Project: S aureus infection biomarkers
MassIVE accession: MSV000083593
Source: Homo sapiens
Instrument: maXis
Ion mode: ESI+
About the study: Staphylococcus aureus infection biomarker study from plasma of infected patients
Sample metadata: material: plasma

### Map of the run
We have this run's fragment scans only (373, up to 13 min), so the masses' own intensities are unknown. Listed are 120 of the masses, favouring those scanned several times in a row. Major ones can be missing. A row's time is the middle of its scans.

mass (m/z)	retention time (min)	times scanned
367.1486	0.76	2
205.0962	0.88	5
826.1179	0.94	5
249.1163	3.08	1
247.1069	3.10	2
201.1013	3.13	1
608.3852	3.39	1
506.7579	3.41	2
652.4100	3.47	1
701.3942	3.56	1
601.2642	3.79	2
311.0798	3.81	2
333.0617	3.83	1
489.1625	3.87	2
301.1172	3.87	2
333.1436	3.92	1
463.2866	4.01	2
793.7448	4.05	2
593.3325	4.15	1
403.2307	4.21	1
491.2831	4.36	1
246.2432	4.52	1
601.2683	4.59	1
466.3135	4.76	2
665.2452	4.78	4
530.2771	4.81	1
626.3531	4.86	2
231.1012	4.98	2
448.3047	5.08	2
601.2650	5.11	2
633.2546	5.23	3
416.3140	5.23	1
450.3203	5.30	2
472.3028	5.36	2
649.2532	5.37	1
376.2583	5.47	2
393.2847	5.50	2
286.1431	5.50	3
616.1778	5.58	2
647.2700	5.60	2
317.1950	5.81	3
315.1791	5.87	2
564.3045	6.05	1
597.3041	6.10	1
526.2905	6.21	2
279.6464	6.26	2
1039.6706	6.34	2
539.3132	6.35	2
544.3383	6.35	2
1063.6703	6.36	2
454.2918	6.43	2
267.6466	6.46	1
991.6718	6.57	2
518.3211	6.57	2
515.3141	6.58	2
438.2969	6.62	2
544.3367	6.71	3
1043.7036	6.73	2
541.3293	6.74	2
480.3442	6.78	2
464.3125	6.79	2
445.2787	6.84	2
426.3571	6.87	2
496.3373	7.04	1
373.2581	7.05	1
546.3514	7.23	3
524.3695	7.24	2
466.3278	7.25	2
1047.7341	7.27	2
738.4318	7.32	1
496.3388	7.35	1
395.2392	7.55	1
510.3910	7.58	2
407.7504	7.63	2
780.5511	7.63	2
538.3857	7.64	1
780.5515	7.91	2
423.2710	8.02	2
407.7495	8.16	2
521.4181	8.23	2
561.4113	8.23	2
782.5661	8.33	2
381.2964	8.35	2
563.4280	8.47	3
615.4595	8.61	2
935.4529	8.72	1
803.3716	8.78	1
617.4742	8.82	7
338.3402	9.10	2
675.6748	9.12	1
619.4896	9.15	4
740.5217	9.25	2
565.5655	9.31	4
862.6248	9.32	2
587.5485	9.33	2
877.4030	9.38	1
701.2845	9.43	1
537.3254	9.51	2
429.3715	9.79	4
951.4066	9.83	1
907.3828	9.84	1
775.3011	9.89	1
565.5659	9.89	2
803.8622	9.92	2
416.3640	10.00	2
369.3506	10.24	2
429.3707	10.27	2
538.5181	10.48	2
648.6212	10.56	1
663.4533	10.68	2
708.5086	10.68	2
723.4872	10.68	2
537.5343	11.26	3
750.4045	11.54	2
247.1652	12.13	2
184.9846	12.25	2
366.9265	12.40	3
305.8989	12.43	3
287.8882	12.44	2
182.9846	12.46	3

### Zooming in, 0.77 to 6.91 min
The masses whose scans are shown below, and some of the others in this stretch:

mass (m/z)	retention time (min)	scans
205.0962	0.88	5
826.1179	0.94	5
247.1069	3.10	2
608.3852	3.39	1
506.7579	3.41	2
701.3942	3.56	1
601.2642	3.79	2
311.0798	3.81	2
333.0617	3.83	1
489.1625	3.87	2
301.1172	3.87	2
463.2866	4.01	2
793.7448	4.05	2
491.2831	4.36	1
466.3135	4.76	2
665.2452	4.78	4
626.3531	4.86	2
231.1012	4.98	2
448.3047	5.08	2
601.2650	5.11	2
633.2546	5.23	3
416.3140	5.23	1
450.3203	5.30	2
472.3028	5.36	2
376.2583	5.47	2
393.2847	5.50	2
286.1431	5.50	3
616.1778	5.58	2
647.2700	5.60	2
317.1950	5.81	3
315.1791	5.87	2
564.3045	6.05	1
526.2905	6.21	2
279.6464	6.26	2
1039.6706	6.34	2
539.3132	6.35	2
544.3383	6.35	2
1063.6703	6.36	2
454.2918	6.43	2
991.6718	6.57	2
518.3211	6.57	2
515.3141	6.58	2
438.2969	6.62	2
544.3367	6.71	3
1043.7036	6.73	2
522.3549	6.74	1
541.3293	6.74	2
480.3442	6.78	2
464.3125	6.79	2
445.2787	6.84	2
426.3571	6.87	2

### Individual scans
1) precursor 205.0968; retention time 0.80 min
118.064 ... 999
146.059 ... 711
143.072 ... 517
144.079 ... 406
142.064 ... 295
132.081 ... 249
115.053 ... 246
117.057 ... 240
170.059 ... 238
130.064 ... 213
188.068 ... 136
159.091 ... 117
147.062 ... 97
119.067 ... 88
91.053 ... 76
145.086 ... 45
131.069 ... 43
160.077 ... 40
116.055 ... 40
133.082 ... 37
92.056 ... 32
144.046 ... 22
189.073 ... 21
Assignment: Tryptophan, C11H12N2O2, [M+H]+, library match (level 2). SMILES NC(Cc1c[nH]c2ccccc12)C(=O)O.
Fragment ions: 91.053 C7H7+ | 115.053 C9H7+ (C2H6N2O2 lost) | 117.057 C8H7N+• | 118.064 C8H8N+ (piece *c1c[nH]c2ccccc12) | 130.064 C9H8N+ indolylmethyl (quinolinium) | 132.081 C9H10N+ (piece *Cc1c[nH]c2ccccc12) | 142.064 C10H8N+ (CH5NO2 lost) | 143.072 C10H9N+• | 146.059 C9H8NO+ (C2H5NO lost) | 159.091 C10H11N2+ tryptophan immonium | 170.059 C11H8NO+ (H2O + NH3 lost) | 188.068 C11H10NO2+ (NH3 lost)

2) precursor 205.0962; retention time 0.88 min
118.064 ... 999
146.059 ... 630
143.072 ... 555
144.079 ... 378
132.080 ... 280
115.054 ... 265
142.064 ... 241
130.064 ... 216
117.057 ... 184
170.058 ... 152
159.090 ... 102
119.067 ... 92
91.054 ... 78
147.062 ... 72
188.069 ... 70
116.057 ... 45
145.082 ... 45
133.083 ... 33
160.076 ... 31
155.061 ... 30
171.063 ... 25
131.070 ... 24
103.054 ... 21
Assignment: [M+H]+ of Tryptophan (C11H12N2O2); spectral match. NC(Cc1c[nH]c2ccccc12)C(=O)O Stereochemistry is not determined.
Fragment ions: 91.054 C7H7+ | 115.054 C9H7+ (C2H6N2O2 lost) | 117.057 C8H7N+• | 118.064 C8H8N+ (piece *c1c[nH]c2ccccc12) | 130.064 C9H8N+ indolylmethyl (quinolinium) | 132.080 C9H10N+ (piece *Cc1c[nH]c2ccccc12) | 142.064 C10H8N+ (CH5NO2 lost) | 143.072 C10H9N+• | 144.079 C10H10N+ (CH3NO2 lost) | 146.059 C9H8NO+ (C2H5NO lost) | 159.090 C10H11N2+ tryptophan immonium | 170.058 C11H8NO+ (H2O + NH3 lost) | 188.069 C11H10NO2+ (NH3 lost)

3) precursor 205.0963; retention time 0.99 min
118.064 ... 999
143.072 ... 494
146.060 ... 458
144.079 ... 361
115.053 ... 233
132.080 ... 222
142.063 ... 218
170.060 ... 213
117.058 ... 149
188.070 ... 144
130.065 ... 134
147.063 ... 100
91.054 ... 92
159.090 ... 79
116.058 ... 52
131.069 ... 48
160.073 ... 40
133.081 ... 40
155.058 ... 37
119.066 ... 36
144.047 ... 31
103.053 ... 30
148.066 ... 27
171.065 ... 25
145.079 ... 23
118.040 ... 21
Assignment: C11H12N2O2, seen as [M+H]+. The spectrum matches Tryptophan, NC(Cc1c[nH]c2ccccc12)C(=O)O (MSI level 2).
Fragment ions: 91.054 C7H7+ | 115.053 C9H7+ (C2H6N2O2 lost) | 118.064 C8H8N+ (piece *c1c[nH]c2ccccc12) | 130.065 C9H8N+ indolylmethyl (quinolinium) | 132.080 C9H10N+ (piece *Cc1c[nH]c2ccccc12) | 143.072 C10H9N+• | 144.079 C10H10N+ (CH3NO2 lost) | 146.060 C9H8NO+ (C2H5NO lost) | 159.090 C10H11N2+ tryptophan immonium | 170.060 C11H8NO+ (H2O + NH3 lost) | 188.070 C11H10NO2+ (NH3 lost)

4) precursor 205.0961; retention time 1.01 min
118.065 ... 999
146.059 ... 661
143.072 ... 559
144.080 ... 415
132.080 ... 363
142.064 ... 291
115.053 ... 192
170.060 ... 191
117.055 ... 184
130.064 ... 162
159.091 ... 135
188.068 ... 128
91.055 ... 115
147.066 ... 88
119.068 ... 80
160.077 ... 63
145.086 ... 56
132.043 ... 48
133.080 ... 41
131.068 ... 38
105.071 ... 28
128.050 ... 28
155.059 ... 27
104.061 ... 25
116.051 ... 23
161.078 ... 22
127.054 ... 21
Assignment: Level 2: Tryptophan | C11H12N2O2 | [M+H]+ | NC(Cc1c[nH]c2ccccc12)C(=O)O.
Fragment ions: 115.053 C9H7+ (C2H6N2O2 lost) | 118.065 C8H8N+ (piece *c1c[nH]c2ccccc12) | 127.054 C10H7+ (CH6N2O2 lost) | 130.064 C9H8N+ indolylmethyl (quinolinium) | 132.080 C9H10N+ (piece *Cc1c[nH]c2ccccc12) | 142.064 C10H8N+ (CH5NO2 lost) | 143.072 C10H9N+• | 144.080 C10H10N+ (CH3NO2 lost) | 146.059 C9H8NO+ (C2H5NO lost) | 159.091 C10H11N2+ tryptophan immonium | 170.060 C11H8NO+ (H2O + NH3 lost)

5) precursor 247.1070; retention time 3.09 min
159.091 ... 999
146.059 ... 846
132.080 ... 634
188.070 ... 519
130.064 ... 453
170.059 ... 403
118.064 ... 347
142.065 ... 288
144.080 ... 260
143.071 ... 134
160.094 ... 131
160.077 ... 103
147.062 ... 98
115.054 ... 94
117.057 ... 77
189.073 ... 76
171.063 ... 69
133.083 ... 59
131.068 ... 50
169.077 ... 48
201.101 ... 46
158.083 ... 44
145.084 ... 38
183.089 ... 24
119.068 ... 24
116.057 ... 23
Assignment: [M+H]+, C13H14N2O3, CC(O)=NC(Cc1c[nH]c2ccccc12)C(=O)O, N-Acetyltryptophan [level 2] Isomers are not excluded.
Fragment ions: 115.054 C9H7+ | 118.064 C8H8N+ (piece *c1c[nH]c2ccccc12) | 130.064 C9H8N+ indolylmethyl (quinolinium) | 132.080 C9H10N+ (piece *Cc1c[nH]c2ccccc12) | 142.065 C10H8N+ | 144.080 C10H10N+ | 146.059 C9H8NO+ | 159.091 C10H11N2+ tryptophan immonium | 170.059 C11H8NO+ (C2H7NO2 lost) | 188.070 C11H10NO2+ (piece *C(Cc1c[nH]c2ccccc12)C(=O)O) | 201.101 C12H13N2O+ (CH2O2 lost)

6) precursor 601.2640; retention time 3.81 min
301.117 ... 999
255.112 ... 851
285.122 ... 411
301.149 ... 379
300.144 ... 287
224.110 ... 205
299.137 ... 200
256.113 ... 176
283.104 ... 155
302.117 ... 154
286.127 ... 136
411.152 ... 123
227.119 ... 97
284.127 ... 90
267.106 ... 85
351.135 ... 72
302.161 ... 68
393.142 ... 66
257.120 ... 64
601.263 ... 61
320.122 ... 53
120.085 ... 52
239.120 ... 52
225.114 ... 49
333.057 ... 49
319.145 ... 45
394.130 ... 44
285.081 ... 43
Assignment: Ion C33H37N4O7+, likely [M+H]+ of C33H36N4O7; structure open. Class: Tetrapyrroles and derivatives.
Fragment ions: 255.112 C15H15N2O2+ | 267.106 C11H15N4O4+ | 284.127 C17H18NO3+ | 285.081 C10H13N4O6+ | 285.122 C16H17N2O3+ | 299.137 C17H19N2O3+ | 300.144 C14H22NO6+ | 301.117 C16H17N2O4+ | 301.149 C12H21N4O5+ | 302.117 C20H16NO2+ | 319.145 C25H19+ | 320.122 C15H18N3O5+ | 351.135 C25H19O2+ | 393.142 C22H21N2O5+ | 411.152 C22H23N2O6+ | 601.263 precursor

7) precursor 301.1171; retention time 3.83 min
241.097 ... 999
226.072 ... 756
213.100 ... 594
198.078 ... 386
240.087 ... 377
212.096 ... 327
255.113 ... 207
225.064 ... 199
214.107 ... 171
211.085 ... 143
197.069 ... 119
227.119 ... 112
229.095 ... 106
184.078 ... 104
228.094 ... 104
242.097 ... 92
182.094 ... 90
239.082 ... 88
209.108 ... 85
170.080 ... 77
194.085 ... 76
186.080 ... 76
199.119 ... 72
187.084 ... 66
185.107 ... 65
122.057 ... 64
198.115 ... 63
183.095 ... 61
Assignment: Composition C16H17N2O4+; not identified further.
Fragment ions: 170.080 C8H12NO3+ | 185.107 C12H13N2+ | 197.069 C12H9N2O+ | 198.078 C12H10N2O+• | 209.108 C14H13N2+ (C2H4O4 lost) | 211.085 C13H11N2O+ (C3H6O3 lost) | 225.064 C13H9N2O2+ (C3H8O2 lost) | 226.072 C13H10N2O2+• | 229.095 C13H13N2O2+ (C3H4O2 lost) | 240.087 C14H12N2O2+• | 241.097 C14H13N2O2+ (C2H4O2 lost) | 255.113 C15H15N2O2+ (CH2O2 lost)

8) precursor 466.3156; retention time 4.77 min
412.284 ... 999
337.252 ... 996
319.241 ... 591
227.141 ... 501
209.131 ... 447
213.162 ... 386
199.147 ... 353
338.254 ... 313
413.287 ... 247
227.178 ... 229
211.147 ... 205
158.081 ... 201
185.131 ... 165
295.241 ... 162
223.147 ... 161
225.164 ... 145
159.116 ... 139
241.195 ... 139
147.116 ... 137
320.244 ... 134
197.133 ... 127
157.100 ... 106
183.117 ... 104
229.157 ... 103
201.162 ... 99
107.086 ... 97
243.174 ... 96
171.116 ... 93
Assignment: Neutral formula C26H43NO6 ([M+H]+); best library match glycocholic acid, SMILES O=C(CCC(C)C1CCC2C3C(O)CC4CC(O)CCC4(C)C3CC(O)C12C)NCC(=O)O.
Fragment ions: 107.086 C8H11+ | 147.116 C11H15+ | 157.100 C12H13+ | 158.081 C7H12NO3+ (piece *C(C)CCC(=O)NCC(=O)O) | 159.116 C12H15+ | 171.116 C13H15+ | 185.131 C14H17+ | 199.147 C15H19+ | 201.162 C15H21+ | 209.131 C16H17+ | 211.147 C16H19+ | 213.162 C16H21+ | 223.147 C17H19+ | 225.164 C17H21+ | 227.141 C16H19O+ | 227.178 C17H23+ | 229.157 C16H21O+ | 241.195 C18H25+ | 243.174 C17H23O+ | 319.241 C24H31+ | 337.252 C24H33O+ | 412.284 C26H38NO3+ (3 H2O lost)

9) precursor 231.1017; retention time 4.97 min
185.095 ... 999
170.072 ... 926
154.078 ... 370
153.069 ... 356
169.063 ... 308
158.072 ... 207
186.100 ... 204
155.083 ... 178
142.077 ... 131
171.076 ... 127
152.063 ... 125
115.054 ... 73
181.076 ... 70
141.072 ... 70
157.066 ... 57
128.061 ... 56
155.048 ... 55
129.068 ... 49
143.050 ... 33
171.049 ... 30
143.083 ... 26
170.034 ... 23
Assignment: Ion C14H15O3+, likely [M+H]+ of C14H14O3; structure open. Class: Naphthalenes.
Fragment ions: 115.054 C9H7+ | 142.077 C11H10+• | 153.069 C12H9+ (C2H6O3 lost) | 154.078 C12H10+• | 155.048 C11H7O+ (C3H8O2 lost) | 158.072 C11H10O+• | 169.063 C12H9O+ (C2H6O2 lost) | 170.072 C12H10O+• | 185.095 C13H13O+ (CH2O2 lost)

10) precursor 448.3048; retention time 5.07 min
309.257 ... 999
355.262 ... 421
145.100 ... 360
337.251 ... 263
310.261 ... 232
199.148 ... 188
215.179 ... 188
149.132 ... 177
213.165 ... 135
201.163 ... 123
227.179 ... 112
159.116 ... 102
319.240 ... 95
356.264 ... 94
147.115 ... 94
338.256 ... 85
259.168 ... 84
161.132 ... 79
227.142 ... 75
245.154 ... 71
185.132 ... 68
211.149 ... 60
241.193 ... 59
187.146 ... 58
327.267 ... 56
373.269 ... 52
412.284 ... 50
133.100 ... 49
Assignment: Composition C26H42NO5+; not identified further.
Fragment ions: 133.100 C10H13+ | 145.100 C11H13+ | 149.132 C11H17+ | 159.116 C12H15+ | 161.132 C12H17+ | 185.132 C14H17+ | 187.146 C14H19+ | 199.148 C15H19+ | 201.163 C15H21+ | 215.179 C16H23+ | 227.142 C16H19O+ | 227.179 C17H23+ | 241.193 C18H25+ | 245.154 C16H21O2+ | 259.168 C17H23O2+ | 309.257 C23H33+ | 319.240 C24H31+ | 327.267 C23H35O+ | 337.251 C24H33O+ | 355.262 C24H35O2+ (C2H7NO3 lost) | 412.284 C26H38NO3+ (2 H2O lost)

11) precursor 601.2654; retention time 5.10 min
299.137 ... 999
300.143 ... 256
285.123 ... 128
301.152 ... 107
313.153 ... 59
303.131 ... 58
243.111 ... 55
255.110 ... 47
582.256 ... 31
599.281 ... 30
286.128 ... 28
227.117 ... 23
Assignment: Ion C33H37N4O7+, likely [M+H]+ of C33H36N4O7; structure open.
Fragment ions: 243.111 C14H15N2O2+ | 285.123 C16H17N2O3+ | 299.137 C17H19N2O3+ | 301.152 C17H21N2O3+ | 303.131 C16H19N2O4+ | 313.153 C18H21N2O3+

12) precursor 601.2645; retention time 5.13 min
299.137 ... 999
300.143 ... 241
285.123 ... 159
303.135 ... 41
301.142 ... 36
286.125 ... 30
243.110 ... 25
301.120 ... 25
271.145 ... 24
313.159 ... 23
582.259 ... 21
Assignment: Composition C33H37N4O7+; not identified further. Class: Tetrapyrroles and derivatives.
Fragment ions: 285.123 C16H17N2O3+ | 299.137 C17H19N2O3+

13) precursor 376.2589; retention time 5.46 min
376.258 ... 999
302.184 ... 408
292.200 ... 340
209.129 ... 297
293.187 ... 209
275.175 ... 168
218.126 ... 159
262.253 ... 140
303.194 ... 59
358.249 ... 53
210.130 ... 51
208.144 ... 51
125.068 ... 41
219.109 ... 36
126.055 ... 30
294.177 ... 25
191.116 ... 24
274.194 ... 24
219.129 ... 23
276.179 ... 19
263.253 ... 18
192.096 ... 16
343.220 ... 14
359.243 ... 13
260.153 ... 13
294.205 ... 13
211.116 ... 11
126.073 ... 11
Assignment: Composition C21H34N3O3+; not identified further. Class: Benzene and substituted derivatives.
Fragment ions: 126.055 C6H8NO2+ | 191.116 C11H15N2O+ | 208.144 C11H18N3O+ | 209.129 C11H17N2O2+ | 262.253 C18H32N+ | 275.175 C16H23N2O2+ | 292.200 C16H26N3O2+ (C5H8O lost) | 302.184 C17H24N3O2+ (C4H10O lost) | 303.194 C19H27O3+ (C2H7N3 lost) | 358.249 C21H32N3O2+ (H2O lost) | 376.258 precursor

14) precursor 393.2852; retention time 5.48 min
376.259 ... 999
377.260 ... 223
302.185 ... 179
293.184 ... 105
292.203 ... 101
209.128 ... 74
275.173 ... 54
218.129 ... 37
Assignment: Tentatively CC(C)(C)C(=O)Nc1cc(NC(=O)C(C)(C)C)cc(NC(=O)C(C)(C)C)c1 (C21H33N3O3, [M+NH4]+).
Fragment ions: 209.128 C11H17N2O2+ | 275.173 C16H23N2O2+ | 292.203 C18H28O3+• | 293.184 C16H25N2O3+ | 302.185 C19H26O3+• | 376.259 C21H34N3O3+ (NH3 lost)
Possible structures for C21H33N3O3 [M+NH4]+ (probability): CC(C)(C)C(=O)Nc1cc(NC(=O)C(C)(C)C)cc(NC(=O)C(C)(C)C)c1, p=67% | N-[3,5-bis(2-methylbutanoylamino)phenyl]-2-methylbutanamide, CCC(C)C(=O)Nc1cc(NC(=O)C(C)CC)cc(NC(=O)C(C)CC)c1, p=5% | other, p=28%

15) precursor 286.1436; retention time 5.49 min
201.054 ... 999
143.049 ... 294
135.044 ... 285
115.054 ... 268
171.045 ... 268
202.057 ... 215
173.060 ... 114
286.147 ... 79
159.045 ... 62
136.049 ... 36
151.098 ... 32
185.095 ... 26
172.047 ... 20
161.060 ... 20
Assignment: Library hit: Piperine; C17H19NO3; [M+H]+; O=C(C=CC=Cc1ccc2c(c1)OCO2)N1CCCCC1.
Fragment ions: 115.054 C9H7+ | 135.044 C8H7O2+ | 143.049 C10H7O+ | 173.060 C11H9O2+ (piece *C=CC=Cc1ccc2c(c1)OCO2) | 201.054 C12H9O3+ (piece *C(=O)C=CC=Cc1ccc2c(c1)OCO2)

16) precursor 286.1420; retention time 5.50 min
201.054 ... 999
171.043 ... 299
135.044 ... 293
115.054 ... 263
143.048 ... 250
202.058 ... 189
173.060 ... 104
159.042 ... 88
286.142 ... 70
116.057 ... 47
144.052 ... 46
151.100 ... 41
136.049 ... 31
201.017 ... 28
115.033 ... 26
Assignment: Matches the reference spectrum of Piperine. Formula C17H19NO3, ion [M+H]+, structure N1(C(=O)C=CC=Cc2ccc3c(c2)OCO3)CCCCC1. No standard was run, so an isomer is possible.
Fragment ions: 115.054 C9H7+ | 135.044 C8H7O2+ | 143.048 C10H7O+ | 171.043 C11H7O2+ | 201.054 C12H9O3+ (piece *C(=O)C=CC=Cc1ccc2c(c1)OCO2) | 286.142 precursor

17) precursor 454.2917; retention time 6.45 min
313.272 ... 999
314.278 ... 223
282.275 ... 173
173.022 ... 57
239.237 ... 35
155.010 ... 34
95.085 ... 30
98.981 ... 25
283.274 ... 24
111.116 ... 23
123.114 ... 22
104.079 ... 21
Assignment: LPE 16:0, C21H44NO7P, [M+H]+; lysophosphatidylethanolamine by its class-specific fragments. Branching and the place of the chain on the backbone are not determined.
Fragment ions: 313.272 C19H37O3+

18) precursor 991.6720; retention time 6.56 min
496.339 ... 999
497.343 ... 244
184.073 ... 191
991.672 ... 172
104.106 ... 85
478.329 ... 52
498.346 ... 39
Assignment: Composition C48H101N2O14P2+; not identified further.
Fragment ions: 104.106 C5H14NO+ | 184.073 C5H15NO4P+ | 991.672 precursor

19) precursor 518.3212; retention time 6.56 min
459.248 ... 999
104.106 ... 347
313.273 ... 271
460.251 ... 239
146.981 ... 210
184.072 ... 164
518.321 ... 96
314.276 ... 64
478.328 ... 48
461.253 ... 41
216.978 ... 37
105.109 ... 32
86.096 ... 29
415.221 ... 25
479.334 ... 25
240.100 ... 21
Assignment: C24H50NO7P, [M+Na]+: LPC 16:0 or an isomer (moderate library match).
Fragment ions: 86.096 C5H12N+ | 104.106 C5H14NO+ | 146.981 C2H5NaO4P+ | 313.273 C19H37O3+ | 415.221 C19H37NaO6P+ | 459.248 C21H41NaO7P+ (C3H9N lost) | 518.321 precursor

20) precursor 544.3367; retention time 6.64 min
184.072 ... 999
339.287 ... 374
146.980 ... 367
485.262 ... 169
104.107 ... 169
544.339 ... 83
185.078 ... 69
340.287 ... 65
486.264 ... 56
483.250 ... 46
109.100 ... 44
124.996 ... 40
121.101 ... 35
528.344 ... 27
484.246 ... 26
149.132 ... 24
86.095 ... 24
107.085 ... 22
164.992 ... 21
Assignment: Composition C26H52NNaO7P+; not identified further.
Fragment ions: 104.107 C5H14NO+ | 109.100 C8H13+ | 146.980 C2H5NaO4P+ | 485.262 C23H43NaO7P+ (C3H9N lost) | 544.339 precursor

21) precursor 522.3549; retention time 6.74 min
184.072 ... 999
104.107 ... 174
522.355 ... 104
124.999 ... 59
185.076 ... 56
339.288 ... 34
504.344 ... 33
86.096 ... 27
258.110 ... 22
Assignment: Level 3: LPC 18:1 | C26H52NO7P | [M+H]+. The chain is known only by its carbons and double bonds.
Fragment ions: 104.107 C5H14NO+ | 124.999 C2H6O4P+ | 184.072 C5H15NO4P+ | 522.355 precursor

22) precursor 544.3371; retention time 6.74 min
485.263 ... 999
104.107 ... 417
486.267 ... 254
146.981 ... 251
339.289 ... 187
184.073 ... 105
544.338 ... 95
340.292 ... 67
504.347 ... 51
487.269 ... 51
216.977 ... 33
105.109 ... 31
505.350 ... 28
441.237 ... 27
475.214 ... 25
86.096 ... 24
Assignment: Comes out with scan 21, and the two masses fit one molecule, C26H52NO7P, as [M+H]+ there and [M+Na]+ here. That would make the ion C26H52NNaO7P+.
Fragment ions: 104.107 C5H14NO+ | 146.981 C2H5NaO4P+ | 339.289 C21H39O3+ | 485.263 C23H43NaO7P+ (C3H9N lost) | 544.338 precursor

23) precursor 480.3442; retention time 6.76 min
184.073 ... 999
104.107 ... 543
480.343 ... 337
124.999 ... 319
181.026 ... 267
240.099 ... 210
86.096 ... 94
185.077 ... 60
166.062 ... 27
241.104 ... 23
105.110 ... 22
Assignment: Composition C24H51NO6P+; not identified further. Class: Glycerophospholipids.
Fragment ions: 86.096 C5H12N+ | 104.107 C5H14NO+ | 124.999 C2H6O4P+ | 181.026 C5H10O5P+ | 184.073 C5H15NO4P+ | 240.099 C8H19NO5P+ | 480.343 precursor

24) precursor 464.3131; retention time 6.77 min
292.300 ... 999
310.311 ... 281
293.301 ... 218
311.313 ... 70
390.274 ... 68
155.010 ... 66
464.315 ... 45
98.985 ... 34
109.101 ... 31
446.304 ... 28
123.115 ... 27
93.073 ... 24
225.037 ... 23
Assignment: [M+H]+ of LPE O-18:2, C23H46NO6P; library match, given at the level the spectrum supports.
Fragment ions: 155.010 C3H8O5P+ | 292.300 C20H38N+ | 390.274 C20H41NO4P+ (C3H6O2 lost) | 464.315 precursor

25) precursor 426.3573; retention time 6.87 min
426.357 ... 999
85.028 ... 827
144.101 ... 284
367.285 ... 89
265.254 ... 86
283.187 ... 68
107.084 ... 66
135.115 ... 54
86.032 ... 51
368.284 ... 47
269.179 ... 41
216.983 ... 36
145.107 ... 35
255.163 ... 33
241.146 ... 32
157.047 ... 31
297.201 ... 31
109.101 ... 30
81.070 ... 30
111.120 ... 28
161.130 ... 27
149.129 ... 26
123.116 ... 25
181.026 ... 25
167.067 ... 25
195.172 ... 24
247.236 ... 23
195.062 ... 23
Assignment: CAR 18:1, C25H47NO4, [M+H]+; acylcarnitine by its class-specific fragments.
Fragment ions: 85.028 C4H5O2+ | 135.115 C10H15+ | 144.101 C7H14NO2+ | 426.357 precursor

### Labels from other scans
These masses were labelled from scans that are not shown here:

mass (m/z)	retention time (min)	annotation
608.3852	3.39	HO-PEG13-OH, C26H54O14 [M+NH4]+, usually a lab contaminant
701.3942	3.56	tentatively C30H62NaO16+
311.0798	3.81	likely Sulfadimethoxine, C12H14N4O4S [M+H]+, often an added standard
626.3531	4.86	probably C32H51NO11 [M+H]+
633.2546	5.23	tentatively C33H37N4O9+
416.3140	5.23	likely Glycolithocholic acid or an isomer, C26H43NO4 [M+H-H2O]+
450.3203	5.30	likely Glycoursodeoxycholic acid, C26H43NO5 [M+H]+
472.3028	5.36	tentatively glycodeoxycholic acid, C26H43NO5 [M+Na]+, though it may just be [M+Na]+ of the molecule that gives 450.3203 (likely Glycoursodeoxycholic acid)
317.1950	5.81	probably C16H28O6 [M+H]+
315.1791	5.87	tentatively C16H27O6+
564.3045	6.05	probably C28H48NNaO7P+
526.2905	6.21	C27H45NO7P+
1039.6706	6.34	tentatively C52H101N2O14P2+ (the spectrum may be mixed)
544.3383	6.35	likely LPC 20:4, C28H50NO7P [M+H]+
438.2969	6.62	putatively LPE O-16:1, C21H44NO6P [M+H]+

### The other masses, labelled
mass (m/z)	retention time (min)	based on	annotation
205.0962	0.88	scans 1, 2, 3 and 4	putatively Tryptophan, C11H12N2O2 [M+H]+
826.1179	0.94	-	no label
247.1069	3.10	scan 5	putatively N-Acetyltryptophan, C13H14N2O3 [M+H]+
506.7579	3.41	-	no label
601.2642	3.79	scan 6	probably C33H36N4O7 [M+H]+
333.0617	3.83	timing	probably [M+Na]+ of the molecule that gives 311.0798 (likely Sulfadimethoxine), often an added standard
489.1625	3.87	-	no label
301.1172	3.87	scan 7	C16H17N2O4+
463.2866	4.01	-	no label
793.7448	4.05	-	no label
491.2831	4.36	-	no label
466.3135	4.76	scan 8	putatively glycocholic acid, C26H43NO6 [M+H]+
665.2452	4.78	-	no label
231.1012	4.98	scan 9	probably C14H14O3 [M+H]+
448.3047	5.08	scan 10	C26H42NO5+
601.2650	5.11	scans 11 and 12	probably C33H36N4O7 [M+H]+
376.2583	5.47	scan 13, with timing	probably [M+H]+ of the molecule that gives 393.2847 (C21H33N3O3), usually a lab contaminant
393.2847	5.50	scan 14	tentatively CC(C)(C)C(=O)Nc1cc(NC(=O)C(C)(C)C)cc(NC(=O)C(C)(C)C)c1, C21H33N3O3 [M+NH4]+, usually a lab contaminant
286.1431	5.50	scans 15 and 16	putatively Piperine, C17H19NO3 [M+H]+
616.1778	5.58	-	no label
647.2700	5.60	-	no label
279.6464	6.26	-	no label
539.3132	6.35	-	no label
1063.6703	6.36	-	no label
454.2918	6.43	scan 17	LPE 16:0, C21H44NO7P [M+H]+
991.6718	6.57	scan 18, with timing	probably [2M+H]+ of the molecule that gives 518.3211 (tentatively LPC 16:0 or an isomer)
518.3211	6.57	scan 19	tentatively LPC 16:0 or an isomer, C24H50NO7P [M+Na]+
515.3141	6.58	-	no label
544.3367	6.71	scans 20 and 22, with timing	probably [M+Na]+ of the molecule that gives 522.3549 (LPC 18:1)
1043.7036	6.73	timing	probably [2M+H]+ of the molecule that gives 522.3549 (LPC 18:1)
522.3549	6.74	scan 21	LPC 18:1, C26H52NO7P [M+H]+
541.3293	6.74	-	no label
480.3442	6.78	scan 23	C24H51NO6P+
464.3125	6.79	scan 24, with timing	putatively LPE O-18:2, C23H46NO6P [M+H]+, though it may just be [M+K]+ of the molecule that gives 426.3571 (CAR 18:1)
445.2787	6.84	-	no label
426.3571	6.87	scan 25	CAR 18:1, C25H47NO4 [M+H]+

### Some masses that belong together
- At 3.81 min, 2 masses probably come from one molecule, likely Sulfadimethoxine (C12H14N4O4S), often an added standard: 311.0798 [M+H]+ and 333.0617 [M+Na]+.
- At 5.50 min, 2 masses probably come from one molecule, tentatively CC(C)(C)C(=O)Nc1cc(NC(=O)C(C)(C)C)cc(NC(=O)C(C)(C)C)c1 (C21H33N3O3), usually a lab contaminant: 393.2847 [M+NH4]+ and 376.2583 [M+H]+.
- At 6.57 min, 2 masses probably come from one molecule, tentatively LPC 16:0 or an isomer (C24H50NO7P): 518.3211 [M+Na]+ and 991.6718 [2M+H]+.
- At 6.74 min, 3 masses probably come from one molecule, LPC 18:1 (C26H52NO7P): 522.3549 [M+H]+, 544.3367 [M+Na]+ and 1043.7036 [2M+H]+.